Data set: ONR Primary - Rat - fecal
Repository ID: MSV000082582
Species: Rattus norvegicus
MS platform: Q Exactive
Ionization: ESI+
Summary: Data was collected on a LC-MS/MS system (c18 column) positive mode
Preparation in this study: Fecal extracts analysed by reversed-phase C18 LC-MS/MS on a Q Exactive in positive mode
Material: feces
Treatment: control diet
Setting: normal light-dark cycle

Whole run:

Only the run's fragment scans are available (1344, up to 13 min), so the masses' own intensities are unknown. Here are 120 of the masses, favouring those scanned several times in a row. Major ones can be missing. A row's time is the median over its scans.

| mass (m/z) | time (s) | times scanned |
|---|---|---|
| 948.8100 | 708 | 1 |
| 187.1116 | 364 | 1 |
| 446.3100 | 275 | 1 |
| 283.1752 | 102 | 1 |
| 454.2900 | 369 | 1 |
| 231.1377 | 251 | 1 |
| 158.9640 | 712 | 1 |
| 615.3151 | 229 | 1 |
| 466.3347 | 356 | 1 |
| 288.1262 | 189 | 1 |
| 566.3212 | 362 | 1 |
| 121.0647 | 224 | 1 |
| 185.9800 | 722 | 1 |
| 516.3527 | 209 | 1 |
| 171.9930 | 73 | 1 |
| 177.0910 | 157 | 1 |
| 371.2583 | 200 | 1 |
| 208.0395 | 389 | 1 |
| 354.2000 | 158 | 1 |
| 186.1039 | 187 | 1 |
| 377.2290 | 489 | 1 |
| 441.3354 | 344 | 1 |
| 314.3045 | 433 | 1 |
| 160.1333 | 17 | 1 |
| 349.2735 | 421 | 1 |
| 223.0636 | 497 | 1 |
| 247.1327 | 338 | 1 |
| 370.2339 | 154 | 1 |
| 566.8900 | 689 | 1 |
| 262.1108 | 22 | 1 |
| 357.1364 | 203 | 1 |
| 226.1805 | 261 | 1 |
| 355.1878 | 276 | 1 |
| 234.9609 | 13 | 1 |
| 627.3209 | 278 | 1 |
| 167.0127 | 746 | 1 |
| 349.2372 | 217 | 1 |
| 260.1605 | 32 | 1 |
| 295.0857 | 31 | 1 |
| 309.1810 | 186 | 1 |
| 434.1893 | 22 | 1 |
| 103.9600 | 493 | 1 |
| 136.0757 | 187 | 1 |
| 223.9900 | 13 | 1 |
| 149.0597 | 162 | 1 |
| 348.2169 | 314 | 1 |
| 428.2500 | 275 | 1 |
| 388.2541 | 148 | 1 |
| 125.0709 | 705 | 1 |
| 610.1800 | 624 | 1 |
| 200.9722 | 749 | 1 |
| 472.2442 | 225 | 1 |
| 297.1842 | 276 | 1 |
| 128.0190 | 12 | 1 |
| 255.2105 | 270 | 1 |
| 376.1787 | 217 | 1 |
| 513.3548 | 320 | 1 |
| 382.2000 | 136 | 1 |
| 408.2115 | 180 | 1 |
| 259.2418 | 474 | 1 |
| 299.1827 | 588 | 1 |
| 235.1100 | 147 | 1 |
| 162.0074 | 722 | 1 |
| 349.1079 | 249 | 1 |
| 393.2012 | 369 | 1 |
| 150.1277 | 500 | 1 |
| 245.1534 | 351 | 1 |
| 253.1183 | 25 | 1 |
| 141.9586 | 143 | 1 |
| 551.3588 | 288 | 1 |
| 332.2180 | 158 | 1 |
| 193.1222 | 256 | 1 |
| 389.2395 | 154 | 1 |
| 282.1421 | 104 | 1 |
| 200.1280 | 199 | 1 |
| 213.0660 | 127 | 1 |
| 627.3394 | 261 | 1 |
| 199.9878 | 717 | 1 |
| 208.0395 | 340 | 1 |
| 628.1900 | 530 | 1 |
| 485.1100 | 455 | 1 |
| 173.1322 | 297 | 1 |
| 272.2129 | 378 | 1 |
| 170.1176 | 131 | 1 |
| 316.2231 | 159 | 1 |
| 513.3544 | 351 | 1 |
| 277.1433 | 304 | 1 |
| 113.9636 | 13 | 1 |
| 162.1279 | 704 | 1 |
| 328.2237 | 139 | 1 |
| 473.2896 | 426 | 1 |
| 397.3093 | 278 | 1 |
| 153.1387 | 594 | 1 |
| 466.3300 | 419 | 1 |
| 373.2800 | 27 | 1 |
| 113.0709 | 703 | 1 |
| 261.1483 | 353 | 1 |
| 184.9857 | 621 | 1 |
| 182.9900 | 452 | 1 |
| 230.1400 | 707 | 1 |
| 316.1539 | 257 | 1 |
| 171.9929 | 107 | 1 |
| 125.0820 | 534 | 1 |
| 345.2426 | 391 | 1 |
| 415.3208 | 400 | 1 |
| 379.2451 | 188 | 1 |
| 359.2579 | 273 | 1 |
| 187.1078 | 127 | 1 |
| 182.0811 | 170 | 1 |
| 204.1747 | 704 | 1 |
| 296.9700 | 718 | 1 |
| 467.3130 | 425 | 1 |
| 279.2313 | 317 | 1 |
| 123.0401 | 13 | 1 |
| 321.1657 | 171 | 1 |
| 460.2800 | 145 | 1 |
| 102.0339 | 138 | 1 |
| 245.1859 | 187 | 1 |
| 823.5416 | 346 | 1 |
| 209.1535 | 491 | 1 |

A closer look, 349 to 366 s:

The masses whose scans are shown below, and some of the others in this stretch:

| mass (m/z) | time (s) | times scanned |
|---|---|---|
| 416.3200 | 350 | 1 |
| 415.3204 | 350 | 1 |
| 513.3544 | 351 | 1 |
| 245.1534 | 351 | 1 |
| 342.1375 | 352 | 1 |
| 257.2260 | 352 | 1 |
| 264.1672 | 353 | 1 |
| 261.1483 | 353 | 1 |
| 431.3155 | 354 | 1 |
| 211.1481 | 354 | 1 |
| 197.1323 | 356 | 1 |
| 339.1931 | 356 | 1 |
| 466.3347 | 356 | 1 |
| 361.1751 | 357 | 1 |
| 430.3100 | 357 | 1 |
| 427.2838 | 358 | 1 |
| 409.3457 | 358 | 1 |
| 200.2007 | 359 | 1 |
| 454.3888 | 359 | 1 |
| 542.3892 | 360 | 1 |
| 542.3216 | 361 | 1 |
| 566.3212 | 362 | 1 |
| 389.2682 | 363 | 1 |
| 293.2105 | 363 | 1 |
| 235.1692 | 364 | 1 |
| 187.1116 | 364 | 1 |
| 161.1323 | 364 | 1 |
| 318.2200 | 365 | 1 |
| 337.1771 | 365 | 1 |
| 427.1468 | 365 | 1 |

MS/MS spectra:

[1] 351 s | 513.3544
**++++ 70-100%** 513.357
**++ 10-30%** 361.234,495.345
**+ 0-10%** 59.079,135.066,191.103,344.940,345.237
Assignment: Best ion formula, uncertain: C30H50NaO5+. This scan alone may not settle the call. (p = 0.84).
Peak formulas, by exact mass:
- 361.234 C20H34NaO4+
- 495.345 C30H48NaO4+ loss of H2O
- 513.357 C30H50NaO5+ (precursor)

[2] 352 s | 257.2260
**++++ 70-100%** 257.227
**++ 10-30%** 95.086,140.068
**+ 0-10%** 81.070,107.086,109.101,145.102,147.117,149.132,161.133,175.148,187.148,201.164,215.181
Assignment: The ion is C19H29+. (p = 1.00).
Peak formulas, by exact mass:
- 81.070 C6H9+
- 95.086 C7H11+
- 107.086 C8H11+
- 109.101 C8H13+
- 145.102 C11H13+
- 147.117 C11H15+
- 149.132 C11H17+
- 161.133 C12H17+ loss of C7H12
- 175.148 C13H19+ loss of C6H10
- 187.148 C14H19+ loss of C5H10
- 201.164 C15H21+ loss of C4H8
- 257.227 C19H29+ (precursor)

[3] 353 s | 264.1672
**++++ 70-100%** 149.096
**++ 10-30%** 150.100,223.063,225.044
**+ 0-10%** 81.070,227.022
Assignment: Best ion formula, uncertain: C16H23O3+. The selected precursor is its M+1 isotope peak. (p = 0.55)

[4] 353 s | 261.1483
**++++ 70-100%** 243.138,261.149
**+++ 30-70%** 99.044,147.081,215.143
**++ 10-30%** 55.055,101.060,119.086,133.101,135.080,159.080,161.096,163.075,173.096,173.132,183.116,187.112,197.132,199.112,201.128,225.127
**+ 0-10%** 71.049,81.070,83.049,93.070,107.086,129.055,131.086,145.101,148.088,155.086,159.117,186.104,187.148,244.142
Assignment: Ion C16H21O3+, likely [M+H]+ of C16H20O3; structure open. (p = 0.81).
Peak formulas, by exact mass:
- 55.055 C4H7+
- 71.049 C4H7O+
- 81.070 C6H9+
- 83.049 C5H7O+
- 93.070 C7H9+
- 99.044 C5H7O2+
- 101.060 C5H9O2+
- 107.086 C8H11+
- 119.086 C9H11+
- 129.055 C6H9O3+
- 131.086 C10H11+
- 133.101 C10H13+
- 135.080 C9H11O+
- 145.101 C11H13+
- 147.081 C10H11O+
- 155.086 C12H11+
- 159.080 C11H11O+
- 159.117 C12H15+
- 161.096 C11H13O+
- 163.075 C10H11O2+ loss of C6H10O
- 173.096 C12H13O+ loss of C4H8O2
- 173.132 C13H17+ loss of C3H4O3
- 183.116 C14H15+ loss of C2H6O3
- 187.112 C13H15O+ loss of C3H6O2
- 187.148 C14H19+ loss of C2H2O3
- 197.132 C15H17+ loss of CH2O2 + H2O
- 199.112 C14H15O+ loss of C2H6O2
- 201.128 C14H17O+ loss of C2H4O2
- 215.143 C15H19O+ loss of CH2O2
- 225.127 C16H17O+ loss of 2 H2O
- 243.138 C16H19O2+ loss of H2O
- 261.149 C16H21O3+ (precursor)
Structure candidates, most likely first:
- 0.05 CC(O)C=CC1C=CC(=O)C1=CCCCCCC(=O)O as [M+H-H2O]+
- 0.05 CC=CCC1C=CC(=O)C1=CCC1CCCC(=O)O1 as [M+H]+
- 0.90 something else

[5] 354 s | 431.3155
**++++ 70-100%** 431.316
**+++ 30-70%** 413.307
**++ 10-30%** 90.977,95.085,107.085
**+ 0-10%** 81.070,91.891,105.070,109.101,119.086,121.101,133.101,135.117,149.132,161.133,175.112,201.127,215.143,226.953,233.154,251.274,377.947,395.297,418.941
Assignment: The ion is C27H43O4+. (p = 0.99).
Peak formulas, by exact mass:
- 81.070 C6H9+
- 95.085 C7H11+
- 105.070 C8H9+
- 107.085 C8H11+
- 109.101 C8H13+
- 119.086 C9H11+
- 121.101 C9H13+
- 133.101 C10H13+
- 135.117 C10H15+
- 149.132 C11H17+
- 161.133 C12H17+
- 175.112 C12H15O+
- 201.127 C14H17O+
- 215.143 C15H19O+
- 233.154 C15H21O2+
- 251.274 C18H35+
- 413.307 C27H41O3+ loss of H2O
- 431.316 C27H43O4+ (precursor)
Structure candidates for C27H42O4 [M+H]+, most likely first:
- 0.10 3beta-hydroxycholest-5-en-7-one-26-oate, CC(CCCC(C)C1CCC2C3C(=O)C=C4CC(O)CCC4(C)C3CCC12C)C(=O)O
- 0.07 CC(CCC(=O)O)C1CCC2(C)C3=C(C(=O)CC12C)C1(C)CCC(O)C(C)(C)C1CC3 (in silico)
- 0.04 CC=C1C(=O)C2C(CCC3(C)C(C(C)CCC(=O)OC)CCC23)C2(C)CCC(O)CC12
- 0.04 CC=C1C(=O)C2(C)C(CCC3(C)C(C(C)CCC(=O)O)CCC32)C2(C)CCC(O)CC12
- 0.75 something else

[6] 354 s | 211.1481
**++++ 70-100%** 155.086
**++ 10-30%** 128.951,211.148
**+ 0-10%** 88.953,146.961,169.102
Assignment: The ion is C16H19+. This scan alone may not settle the call. (p = 0.96).
Peak formulas, by exact mass:
- 155.086 C12H11+ loss of C4H8
- 169.102 C13H13+ loss of C3H6
- 211.148 C16H19+ (precursor)

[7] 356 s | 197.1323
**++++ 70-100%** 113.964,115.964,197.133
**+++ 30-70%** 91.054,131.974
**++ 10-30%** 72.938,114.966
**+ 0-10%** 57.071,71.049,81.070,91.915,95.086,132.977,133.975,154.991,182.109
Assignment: Best ion formula, uncertain: C15H17+. This scan alone may not settle the call. Much of the strong signal is not assigned to this ion.

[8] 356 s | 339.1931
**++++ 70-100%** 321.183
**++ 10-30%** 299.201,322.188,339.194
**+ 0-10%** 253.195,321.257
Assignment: Ion C20H28NaO3+, likely [M+Na]+ of C20H28O3; structure open. (p = 0.91).
Peak formulas, by exact mass:
- 253.195 C19H25+ loss of CH3NaO3
- 299.201 C20H27O2+ loss of HNaO
- 321.183 C20H26NaO2+ loss of H2O
- 339.194 C20H28NaO3+ (precursor)
Structure candidates for C20H28O3 [M+Na]+, most likely first:
- 0.46 CC(C)(O)c1ccc2c(c1)CCC1C(C)(C(=O)O)CCCC21C
- 0.10 CC(C)c1ccc2c(c1)C(O)CC1C(C)(C(=O)O)CCCC21C
- 0.44 something else

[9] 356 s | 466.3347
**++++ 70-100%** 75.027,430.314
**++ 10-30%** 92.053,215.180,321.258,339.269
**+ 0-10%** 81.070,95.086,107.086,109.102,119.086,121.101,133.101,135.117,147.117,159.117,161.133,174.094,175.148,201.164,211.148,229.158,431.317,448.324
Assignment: [M+H]+ of C27H47NO3S; a weak lead is CSCCNC(=O)CCC(C)C1CCC2C3CCC4CC(O)CCC4(C)C3CC(O)C12C or something close to it. (p = 0.52). Likely class: Steroids and steroid derivatives.
Peak formulas, by exact mass:
- 75.027 C3H7S+
- 81.070 C6H9+
- 92.053 C3H10NS+
- 95.086 C7H11+
- 107.086 C8H11+
- 109.102 C8H13+
- 119.086 C9H11+
- 121.101 C9H13+
- 133.101 C10H13+
- 135.117 C10H15+
- 147.117 C11H15+
- 159.117 C12H15+
- 161.133 C12H17+
- 174.094 C8H16NOS+
- 175.148 C13H19+
- 201.164 C15H21+
- 211.148 C16H19+
- 215.180 C16H23+
- 229.158 C16H21O+
- 321.258 C24H33+
- 339.269 C24H35O+
- 430.314 C27H44NOS+ loss of 2 H2O
- 448.324 C27H46NO2S+ loss of H2O
Structure candidates for C27H47NO3S [M+H]+, most likely first:
- 0.30 CSCCNC(=O)CCC(C)C1CCC2C3CCC4CC(O)CCC4(C)C3CC(O)C12C
- 0.19 CSCCNC(=O)CCC(C)C1CCC2C3C(O)CC4CC(O)CCC4(C)C3CCC12C
- 0.51 something else

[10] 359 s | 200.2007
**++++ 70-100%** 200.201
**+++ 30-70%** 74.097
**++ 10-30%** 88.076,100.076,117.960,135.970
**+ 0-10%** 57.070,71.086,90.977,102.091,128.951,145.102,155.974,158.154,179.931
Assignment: Ion C12H26NO+, likely [M+H]+ of C12H25NO; structure open. (p = 0.96). Likely class: Fatty Acyls.
Peak formulas, by exact mass:
- 57.070 C4H9+
- 71.086 C5H11+
- 74.097 C4H12N+
- 88.076 C4H10NO+
- 100.076 C5H10NO+
- 102.091 C5H12NO+ loss of C7H14
- 158.154 C9H20NO+ loss of C3H6
- 200.201 C12H26NO+ (precursor)
Structure candidates for C12H25NO [M+H]+, most likely first:
- 0.09 N,N-diethyloctanamide, CCCCCCCC(=O)N(CC)CC
- 0.07 Dodecanamide, CCCCCCCCCCCC(N)=O
- 0.84 something else

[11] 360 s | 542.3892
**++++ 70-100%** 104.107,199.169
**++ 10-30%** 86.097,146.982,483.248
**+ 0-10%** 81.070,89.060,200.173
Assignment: The ion is C26H56NO10+. (p = 0.96). Likely class: Fatty Acyls.
Peak formulas, by exact mass:
- 81.070 C6H9+
- 89.060 C4H9O2+
- 199.169 C12H23O2+

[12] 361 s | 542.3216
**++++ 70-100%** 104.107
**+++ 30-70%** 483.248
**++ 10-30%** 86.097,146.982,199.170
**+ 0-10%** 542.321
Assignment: Ion C26H50NNaO7P+, likely [M+Na]+ of C26H50NO7P; structure open. (p = 0.98). Likely class: Glycerophospholipids.
Peak formulas, by exact mass:
- 86.097 C5H12N+
- 104.107 C5H14NO+
- 146.982 C2H5NaO4P+
- 199.170 C12H23O2+
- 483.248 C23H41NaO7P+ loss of C3H9N
- 542.321 C26H50NNaO7P+ (precursor)

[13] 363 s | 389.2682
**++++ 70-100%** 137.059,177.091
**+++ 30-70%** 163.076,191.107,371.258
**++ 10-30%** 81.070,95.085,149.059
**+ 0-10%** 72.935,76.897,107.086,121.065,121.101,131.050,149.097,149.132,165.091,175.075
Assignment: The ion is C24H37O4+. (p = 0.99).
Peak formulas, by exact mass:
- 81.070 C6H9+
- 95.085 C7H11+
- 107.086 C8H11+
- 121.065 C8H9O+
- 121.101 C9H13+
- 131.050 C9H7O+
- 137.059 C8H9O2+
- 149.059 C9H9O2+
- 149.097 C10H13O+
- 149.132 C11H17+
- 163.076 C10H11O2+
- 165.091 C10H13O2+
- 175.075 C11H11O2+
- 177.091 C11H13O2+
- 191.107 C12H15O2+
- 371.258 C24H35O3+ loss of H2O

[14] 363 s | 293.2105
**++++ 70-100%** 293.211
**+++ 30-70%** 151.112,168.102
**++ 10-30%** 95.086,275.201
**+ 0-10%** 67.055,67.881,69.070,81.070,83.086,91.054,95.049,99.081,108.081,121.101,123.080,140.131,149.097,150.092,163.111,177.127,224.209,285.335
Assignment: The ion is C18H29O3+. (p = 1.00).
Peak formulas, by exact mass:
- 67.055 C5H7+
- 69.070 C5H9+
- 81.070 C6H9+
- 83.086 C6H11+
- 91.054 C7H7+
- 95.049 C6H7O+
- 95.086 C7H11+
- 99.081 C6H11O+
- 121.101 C9H13+
- 123.080 C8H11O+
- 149.097 C10H13O+
- 151.112 C10H15O+
- 163.111 C11H15O+
- 177.127 C12H17O+
- 275.201 C18H27O2+ loss of H2O
- 293.211 C18H29O3+ (precursor)

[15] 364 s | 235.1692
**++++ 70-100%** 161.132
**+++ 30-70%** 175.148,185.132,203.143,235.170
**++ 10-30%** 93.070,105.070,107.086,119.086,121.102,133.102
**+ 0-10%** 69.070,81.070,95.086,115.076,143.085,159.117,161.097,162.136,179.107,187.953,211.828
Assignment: The ion is C15H23O2+. (p = 1.00).
Peak formulas, by exact mass:
- 69.070 C5H9+
- 81.070 C6H9+
- 93.070 C7H9+
- 95.086 C7H11+
- 105.070 C8H9+
- 107.086 C8H11+
- 115.076 C6H11O2+
- 119.086 C9H11+
- 121.102 C9H13+
- 133.102 C10H13+
- 159.117 C12H15+ loss of C3H8O2
- 161.097 C11H13O+ loss of C4H10O
- 161.132 C12H17+ loss of C3H6O2
- 175.148 C13H19+ loss of C2H4O2
- 179.107 C11H15O2+ loss of C4H8
- 185.132 C14H17+
- 203.143 C14H19O+ loss of CH4O
- 235.170 C15H23O2+ (precursor)

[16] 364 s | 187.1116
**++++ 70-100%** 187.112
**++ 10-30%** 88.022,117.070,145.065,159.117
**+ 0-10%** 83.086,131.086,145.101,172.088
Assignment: The ion is C13H15O+. (p = 1.00).
Peak formulas, by exact mass:
- 83.086 C6H11+
- 117.070 C9H9+ loss of C4H6O
- 131.086 C10H11+ loss of C3H4O
- 145.065 C10H9O+ loss of C3H6
- 145.101 C11H13+ loss of C2H2O
- 159.117 C12H15+ loss of CO
- 172.088 C12H12O+•
- 187.112 C13H15O+ (precursor)

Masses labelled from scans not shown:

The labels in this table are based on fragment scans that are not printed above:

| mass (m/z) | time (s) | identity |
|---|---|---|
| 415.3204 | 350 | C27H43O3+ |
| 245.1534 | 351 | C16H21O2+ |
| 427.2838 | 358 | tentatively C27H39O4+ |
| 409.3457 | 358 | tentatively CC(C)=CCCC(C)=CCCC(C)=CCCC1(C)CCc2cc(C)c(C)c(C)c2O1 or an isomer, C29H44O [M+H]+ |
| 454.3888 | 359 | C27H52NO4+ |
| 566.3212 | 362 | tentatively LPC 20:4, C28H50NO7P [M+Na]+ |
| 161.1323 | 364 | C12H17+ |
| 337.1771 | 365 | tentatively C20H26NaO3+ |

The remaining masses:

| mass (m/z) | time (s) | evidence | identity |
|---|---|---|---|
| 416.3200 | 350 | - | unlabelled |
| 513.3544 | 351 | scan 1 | tentatively C30H50NaO5+ |
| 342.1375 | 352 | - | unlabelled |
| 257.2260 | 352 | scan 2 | C19H29+ |
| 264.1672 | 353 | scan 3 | perhaps an isotope peak of C16H23O3+ |
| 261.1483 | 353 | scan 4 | probably C16H20O3 [M+H]+ |
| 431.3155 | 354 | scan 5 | C27H43O4+ |
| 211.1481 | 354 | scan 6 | probably C16H19+ |
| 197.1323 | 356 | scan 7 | tentatively C15H17+ (the spectrum may be mixed) |
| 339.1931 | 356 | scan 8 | probably C20H28O3 [M+Na]+ |
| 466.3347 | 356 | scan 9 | tentatively CSCCNC(=O)CCC(C)C1CCC2C3CCC4CC(O)CCC4(C)C3CC(O)C12C or an isomer, C27H47NO3S [M+H]+ |
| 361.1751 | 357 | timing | probably [M+2Na-H]+ of the molecule that gives 339.1931 (C20H28O3) |
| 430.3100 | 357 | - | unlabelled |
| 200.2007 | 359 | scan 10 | probably C12H25NO [M+H]+ |
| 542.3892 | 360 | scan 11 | C26H56NO10+ |
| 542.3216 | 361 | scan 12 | probably C26H50NO7P [M+Na]+ |
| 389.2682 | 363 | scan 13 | C24H37O4+ |
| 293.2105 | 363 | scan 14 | C18H29O3+ |
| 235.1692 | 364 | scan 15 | C15H23O2+ |
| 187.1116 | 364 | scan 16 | C13H15O+ |
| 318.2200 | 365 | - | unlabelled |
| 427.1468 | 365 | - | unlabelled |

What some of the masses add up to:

- At 356 s, 2 masses probably come from one molecule, C20H28O3: 339.1931 [M+Na]+ and 361.1751 [M+2Na-H]+.